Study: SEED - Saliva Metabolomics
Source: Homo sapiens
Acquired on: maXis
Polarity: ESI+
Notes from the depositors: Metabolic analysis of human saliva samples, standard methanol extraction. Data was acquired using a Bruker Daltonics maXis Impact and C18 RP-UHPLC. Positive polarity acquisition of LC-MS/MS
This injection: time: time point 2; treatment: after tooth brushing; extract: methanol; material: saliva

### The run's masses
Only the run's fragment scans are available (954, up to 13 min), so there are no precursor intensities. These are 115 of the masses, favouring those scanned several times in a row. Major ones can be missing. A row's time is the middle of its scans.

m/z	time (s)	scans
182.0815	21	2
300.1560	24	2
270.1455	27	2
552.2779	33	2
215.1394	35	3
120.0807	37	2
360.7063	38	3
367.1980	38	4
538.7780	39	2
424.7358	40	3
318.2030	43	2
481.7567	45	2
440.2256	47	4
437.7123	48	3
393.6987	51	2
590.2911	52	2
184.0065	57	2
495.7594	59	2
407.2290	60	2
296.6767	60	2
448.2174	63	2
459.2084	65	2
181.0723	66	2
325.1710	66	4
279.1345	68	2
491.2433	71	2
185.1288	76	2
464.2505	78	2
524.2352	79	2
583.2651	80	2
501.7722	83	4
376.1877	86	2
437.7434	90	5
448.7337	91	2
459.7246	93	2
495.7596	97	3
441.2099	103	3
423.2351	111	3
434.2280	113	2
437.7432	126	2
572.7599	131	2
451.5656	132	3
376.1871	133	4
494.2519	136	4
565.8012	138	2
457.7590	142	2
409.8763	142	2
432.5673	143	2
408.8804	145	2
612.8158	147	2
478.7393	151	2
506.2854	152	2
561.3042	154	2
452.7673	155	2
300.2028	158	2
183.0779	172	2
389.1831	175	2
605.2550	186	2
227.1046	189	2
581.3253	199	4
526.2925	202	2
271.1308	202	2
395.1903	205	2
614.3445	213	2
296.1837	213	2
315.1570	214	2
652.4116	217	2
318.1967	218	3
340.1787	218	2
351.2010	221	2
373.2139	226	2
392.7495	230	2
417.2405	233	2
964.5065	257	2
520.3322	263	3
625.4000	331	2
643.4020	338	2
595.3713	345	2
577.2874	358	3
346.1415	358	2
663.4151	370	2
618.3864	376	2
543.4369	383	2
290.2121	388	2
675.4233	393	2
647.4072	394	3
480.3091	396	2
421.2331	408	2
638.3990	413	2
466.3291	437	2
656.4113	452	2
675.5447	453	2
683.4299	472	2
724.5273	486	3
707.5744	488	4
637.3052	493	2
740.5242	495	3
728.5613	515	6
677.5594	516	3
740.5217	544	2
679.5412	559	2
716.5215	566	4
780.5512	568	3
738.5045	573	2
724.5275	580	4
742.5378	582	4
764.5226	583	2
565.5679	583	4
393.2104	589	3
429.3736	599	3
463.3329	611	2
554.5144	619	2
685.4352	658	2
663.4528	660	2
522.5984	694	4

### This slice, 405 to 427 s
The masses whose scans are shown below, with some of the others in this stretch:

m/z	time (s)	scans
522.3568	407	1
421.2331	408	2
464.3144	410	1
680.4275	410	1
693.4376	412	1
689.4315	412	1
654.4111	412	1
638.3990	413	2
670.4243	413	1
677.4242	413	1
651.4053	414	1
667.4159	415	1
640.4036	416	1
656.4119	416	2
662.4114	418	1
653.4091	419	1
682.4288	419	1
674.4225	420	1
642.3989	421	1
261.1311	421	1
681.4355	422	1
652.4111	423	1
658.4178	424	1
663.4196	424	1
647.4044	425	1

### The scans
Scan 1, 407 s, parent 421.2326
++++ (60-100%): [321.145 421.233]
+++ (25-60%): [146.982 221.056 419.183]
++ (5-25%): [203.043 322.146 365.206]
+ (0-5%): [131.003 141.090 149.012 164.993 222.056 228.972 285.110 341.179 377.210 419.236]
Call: C18H39NaO7P+; most likely C18H39O7P as [M+Na]+. No structure assigned.
Peak formulas, by exact mass:
- 146.982 C2H5NaO4P+
- 285.110 C10H22O7P+ (loss of C8H17Na)
- 321.145 C12H27NaO6P+ (loss of C6H12O)
- 365.206 C15H35NaO6P+ (loss of C3H4O)
- 421.233 C18H39NaO7P+ precursor
Ranked candidates for C18H39O7P [M+Na]+:
- Tri(butoxyethyl)phosphate, CCCCOCCOP(=O)(OCCOCCCC)OCCOCCCC, p=0.16
- other, p=0.84

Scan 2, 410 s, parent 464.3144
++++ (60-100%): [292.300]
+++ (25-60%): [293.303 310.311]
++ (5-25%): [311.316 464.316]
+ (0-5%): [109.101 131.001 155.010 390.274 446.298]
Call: C23H47NO6P+; most likely C23H46NO6P as [M+H]+. No structure assigned. Class: Glycerophospholipids.
Peak formulas, by exact mass:
- 109.101 C8H13+
- 292.300 C20H38N+ (loss of C3H9O6P)
- 310.311 C20H40NO+ (loss of C3H7O5P)
- 464.316 C23H47NO6P+ precursor
Ranked candidates for C23H46NO6P [M+H]+:
- CCCCCC=CCC=CCCCCCCCCNCCOP(=O)(O)OCC(O)CO (in silico), p=0.14
- other, p=0.86

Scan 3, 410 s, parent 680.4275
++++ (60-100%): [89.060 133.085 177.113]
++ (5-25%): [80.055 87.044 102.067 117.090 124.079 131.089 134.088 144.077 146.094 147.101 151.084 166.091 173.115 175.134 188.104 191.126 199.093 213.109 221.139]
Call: Fragments with one fitting formula: 89.060 C4H9O2+, 87.044 C4H7O2+. No formula scored well. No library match.

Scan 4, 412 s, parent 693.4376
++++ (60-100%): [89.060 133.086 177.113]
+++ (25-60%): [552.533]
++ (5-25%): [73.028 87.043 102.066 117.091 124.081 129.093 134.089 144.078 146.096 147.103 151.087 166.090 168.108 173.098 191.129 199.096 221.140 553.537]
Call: Fragments with one fitting formula: 151.087 C8H11N2O+, 146.096 C10H12N+, 89.060 C4H9O2+, 73.028 C3H5O2+. No formula scored well. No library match.

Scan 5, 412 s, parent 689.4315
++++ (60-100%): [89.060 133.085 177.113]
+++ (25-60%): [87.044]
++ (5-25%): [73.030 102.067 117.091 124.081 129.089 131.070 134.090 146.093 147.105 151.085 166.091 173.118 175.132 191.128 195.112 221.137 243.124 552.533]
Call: Tentative composition C32H65O15+. The call may need more than this one scan.
Peak formulas, by exact mass:
- 87.044 C4H7O2+
- 89.060 C4H9O2+
- 117.091 C6H13O2+
- 131.070 C6H11O3+
- 173.118 C9H17O3+
- 175.132 C9H19O3+
- 191.128 C9H19O4+
- 221.137 C10H21O5+
- 243.124 C12H19O5+
Ranked candidates for C32H64O15 [M+H]+:
- C=CCOCCOCCOCCOCCOCCOCCOCCOCCOCCOCCOCCOCCOCCOCCOC, p=0.24
- other, p=0.76

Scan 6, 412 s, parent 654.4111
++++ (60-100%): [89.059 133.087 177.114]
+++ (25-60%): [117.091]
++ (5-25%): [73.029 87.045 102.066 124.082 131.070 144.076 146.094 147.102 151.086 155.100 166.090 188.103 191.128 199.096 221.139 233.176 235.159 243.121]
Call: Fragments with one fitting formula: 147.102 C7H15O3+, 144.076 C5H10N3O2+, 131.070 C6H11O3+, 102.066 C3H8N3O+, 89.059 C4H9O2+, 87.045 C4H7O2+, 73.029 C3H5O2+. No formula scored well. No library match.

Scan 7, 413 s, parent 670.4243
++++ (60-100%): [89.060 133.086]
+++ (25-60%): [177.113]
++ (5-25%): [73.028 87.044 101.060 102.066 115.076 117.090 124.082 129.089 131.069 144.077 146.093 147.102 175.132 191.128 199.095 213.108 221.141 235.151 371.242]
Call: Fragments with one fitting formula: 147.102 C7H15O3+, 115.076 C6H11O2+, 102.066 C3H8N3O+, 101.060 C5H9O2+, 89.060 C4H9O2+, 87.044 C4H7O2+, 73.028 C3H5O2+. No formula scored well. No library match.

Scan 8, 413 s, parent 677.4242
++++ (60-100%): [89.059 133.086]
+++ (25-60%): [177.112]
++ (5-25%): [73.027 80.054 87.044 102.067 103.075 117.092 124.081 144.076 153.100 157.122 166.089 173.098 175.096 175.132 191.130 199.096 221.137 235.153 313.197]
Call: Fragments with one fitting formula: 144.076 C5H10N3O2+, 89.059 C4H9O2+, 87.044 C4H7O2+. No formula scored well. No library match.

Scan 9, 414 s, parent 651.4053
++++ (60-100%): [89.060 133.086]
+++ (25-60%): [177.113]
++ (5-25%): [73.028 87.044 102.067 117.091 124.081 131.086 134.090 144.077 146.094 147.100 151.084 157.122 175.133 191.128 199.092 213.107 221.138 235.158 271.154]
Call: Fragments with one fitting formula: 157.122 C9H17O2+, 144.077 C5H10N3O2+, 131.086 C10H11+, 89.060 C4H9O2+, 87.044 C4H7O2+, 73.028 C3H5O2+. No formula scored well. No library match.

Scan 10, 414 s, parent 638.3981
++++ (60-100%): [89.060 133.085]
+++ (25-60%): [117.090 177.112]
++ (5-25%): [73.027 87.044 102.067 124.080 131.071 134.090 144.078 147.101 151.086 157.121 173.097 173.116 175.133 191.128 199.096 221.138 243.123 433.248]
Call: Fragments with one fitting formula: 89.060 C4H9O2+, 87.044 C4H7O2+. No formula scored well. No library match.

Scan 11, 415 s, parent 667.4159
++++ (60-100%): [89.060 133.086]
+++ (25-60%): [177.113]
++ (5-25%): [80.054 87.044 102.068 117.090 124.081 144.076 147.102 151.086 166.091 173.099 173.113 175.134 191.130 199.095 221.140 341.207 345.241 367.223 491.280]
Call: Fragments with one fitting formula: 147.102 C7H15O3+, 144.076 C5H10N3O2+, 89.060 C4H9O2+, 87.044 C4H7O2+. No formula scored well. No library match.

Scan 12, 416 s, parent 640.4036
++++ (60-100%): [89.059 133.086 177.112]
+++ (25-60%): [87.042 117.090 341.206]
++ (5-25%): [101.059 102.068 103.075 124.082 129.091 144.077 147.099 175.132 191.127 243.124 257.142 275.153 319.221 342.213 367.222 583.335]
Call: Tentative composition C27H60NO15+. The selected precursor is its M+2 isotope peak.

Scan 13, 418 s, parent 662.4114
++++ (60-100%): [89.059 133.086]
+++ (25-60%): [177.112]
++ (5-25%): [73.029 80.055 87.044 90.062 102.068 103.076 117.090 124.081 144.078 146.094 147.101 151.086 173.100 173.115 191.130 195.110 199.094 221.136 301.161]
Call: Fragments with one fitting formula: 103.076 C5H11O2+, 89.059 C4H9O2+, 87.044 C4H7O2+, 73.029 C3H5O2+. No formula scored well. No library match.

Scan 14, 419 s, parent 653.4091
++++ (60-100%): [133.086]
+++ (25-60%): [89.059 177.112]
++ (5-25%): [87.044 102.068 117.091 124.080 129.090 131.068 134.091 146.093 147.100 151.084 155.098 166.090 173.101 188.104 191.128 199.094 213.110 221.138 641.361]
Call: Fragments with one fitting formula: 117.091 C6H13O2+, 89.059 C4H9O2+, 87.044 C4H7O2+. No formula scored well. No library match.

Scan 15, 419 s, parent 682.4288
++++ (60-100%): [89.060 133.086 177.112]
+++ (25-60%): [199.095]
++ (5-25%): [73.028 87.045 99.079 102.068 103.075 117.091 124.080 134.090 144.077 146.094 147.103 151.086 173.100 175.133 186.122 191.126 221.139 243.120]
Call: Fragments with one fitting formula: 144.077 C5H10N3O2+, 117.091 C6H13O2+, 103.075 C5H11O2+, 89.060 C4H9O2+, 73.028 C3H5O2+. No formula scored well. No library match.

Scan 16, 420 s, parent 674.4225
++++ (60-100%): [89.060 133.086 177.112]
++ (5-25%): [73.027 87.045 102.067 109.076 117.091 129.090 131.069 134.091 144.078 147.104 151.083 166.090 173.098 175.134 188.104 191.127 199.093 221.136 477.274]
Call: Fragments with one fitting formula: 109.076 C6H9N2+, 89.060 C4H9O2+, 87.045 C4H7O2+. No formula scored well. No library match.

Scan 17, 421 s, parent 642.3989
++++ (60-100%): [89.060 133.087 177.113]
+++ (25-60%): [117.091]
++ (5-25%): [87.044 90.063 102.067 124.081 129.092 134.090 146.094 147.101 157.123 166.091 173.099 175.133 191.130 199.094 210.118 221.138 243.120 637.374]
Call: Fragments with one fitting formula: 157.123 C9H17O2+, 129.092 C7H13O2+, 117.091 C6H13O2+, 89.060 C4H9O2+, 87.044 C4H7O2+. No formula scored well. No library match.

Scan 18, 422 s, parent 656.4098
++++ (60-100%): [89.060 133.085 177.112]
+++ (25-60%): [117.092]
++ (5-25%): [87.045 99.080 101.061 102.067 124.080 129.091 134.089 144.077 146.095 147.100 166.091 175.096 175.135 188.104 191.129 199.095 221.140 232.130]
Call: Fragments with one fitting formula: 144.077 C5H10N3O2+, 129.091 C7H13O2+, 99.080 C6H11O+, 89.060 C4H9O2+, 87.045 C4H7O2+. No formula scored well. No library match.

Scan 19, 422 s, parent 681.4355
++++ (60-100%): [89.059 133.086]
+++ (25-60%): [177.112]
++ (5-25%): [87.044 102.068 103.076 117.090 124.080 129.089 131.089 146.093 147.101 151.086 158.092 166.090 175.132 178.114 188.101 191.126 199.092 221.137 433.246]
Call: Fragments with one fitting formula: 158.092 C6H12N3O2+, 103.076 C5H11O2+, 89.059 C4H9O2+, 87.044 C4H7O2+. No formula scored well. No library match.

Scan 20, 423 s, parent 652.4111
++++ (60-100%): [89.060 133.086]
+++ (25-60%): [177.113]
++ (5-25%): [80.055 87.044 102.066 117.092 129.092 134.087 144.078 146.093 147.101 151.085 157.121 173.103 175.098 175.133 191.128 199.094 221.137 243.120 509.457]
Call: Likely HO-PEG14-OH, OCCOCCOCCOCCOCCOCCOCCOCCOCCOCCOCCOCCOCCOCCO (C28H58O15, [M+NH4]+).
Peak formulas, by exact mass:
- 87.044 C4H7O2+
- 89.060 C4H9O2+ (piece *CCOCCO)
- 147.101 C7H15O3+
- 175.133 C9H19O3+
- 191.128 C9H19O4+
Ranked candidates for C28H58O15 [M+NH4]+:
- HO-PEG14-OH, OCCOCCOCCOCCOCCOCCOCCOCCOCCOCCOCCOCCOCCOCCO, p=0.85
- other, p=0.15

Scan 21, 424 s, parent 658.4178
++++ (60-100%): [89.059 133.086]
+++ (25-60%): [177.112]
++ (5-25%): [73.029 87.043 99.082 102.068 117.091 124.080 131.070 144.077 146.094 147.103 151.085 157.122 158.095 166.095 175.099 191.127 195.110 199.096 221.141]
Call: Fragments with one fitting formula: 144.077 C5H10N3O2+, 117.091 C6H13O2+, 89.059 C4H9O2+, 87.043 C4H7O2+. No formula scored well. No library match.

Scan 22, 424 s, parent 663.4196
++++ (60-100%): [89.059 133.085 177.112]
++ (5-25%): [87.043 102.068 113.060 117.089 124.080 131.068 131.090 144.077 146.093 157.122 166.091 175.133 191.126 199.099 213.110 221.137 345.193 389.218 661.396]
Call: Fragments with one fitting formula: 157.122 C9H17O2+, 113.060 C6H9O2+, 89.059 C4H9O2+. No formula scored well. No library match.

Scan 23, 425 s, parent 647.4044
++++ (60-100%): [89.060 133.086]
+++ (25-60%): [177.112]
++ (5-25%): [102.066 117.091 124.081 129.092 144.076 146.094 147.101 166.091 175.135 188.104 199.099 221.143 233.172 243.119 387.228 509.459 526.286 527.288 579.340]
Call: Fragments with one fitting formula: 144.076 C5H10N3O2+, 117.091 C6H13O2+, 102.066 C3H8N3O+, 89.060 C4H9O2+. No formula scored well. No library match.

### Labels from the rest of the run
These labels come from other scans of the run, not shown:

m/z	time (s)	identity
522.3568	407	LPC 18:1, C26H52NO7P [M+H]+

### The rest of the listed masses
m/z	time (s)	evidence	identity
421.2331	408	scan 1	probably C18H39O7P [M+Na]+
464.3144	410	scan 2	probably C23H46NO6P [M+H]+
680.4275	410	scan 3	not assigned
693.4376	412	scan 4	not assigned
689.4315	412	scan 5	tentatively C32H65O15+
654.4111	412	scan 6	not assigned
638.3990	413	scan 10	not assigned
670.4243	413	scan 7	not assigned
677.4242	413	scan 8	not assigned
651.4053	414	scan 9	not assigned
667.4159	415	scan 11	not assigned
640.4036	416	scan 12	perhaps an isotope peak of C27H60NO15+
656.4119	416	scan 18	not assigned
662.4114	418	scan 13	not assigned
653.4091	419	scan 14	not assigned
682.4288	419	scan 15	not assigned
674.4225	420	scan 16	not assigned
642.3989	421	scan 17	not assigned
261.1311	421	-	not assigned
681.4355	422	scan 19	not assigned
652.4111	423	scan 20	likely HO-PEG14-OH, C28H58O15 [M+NH4]+, usually a lab contaminant
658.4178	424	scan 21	not assigned
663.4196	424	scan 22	not assigned
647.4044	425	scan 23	not assigned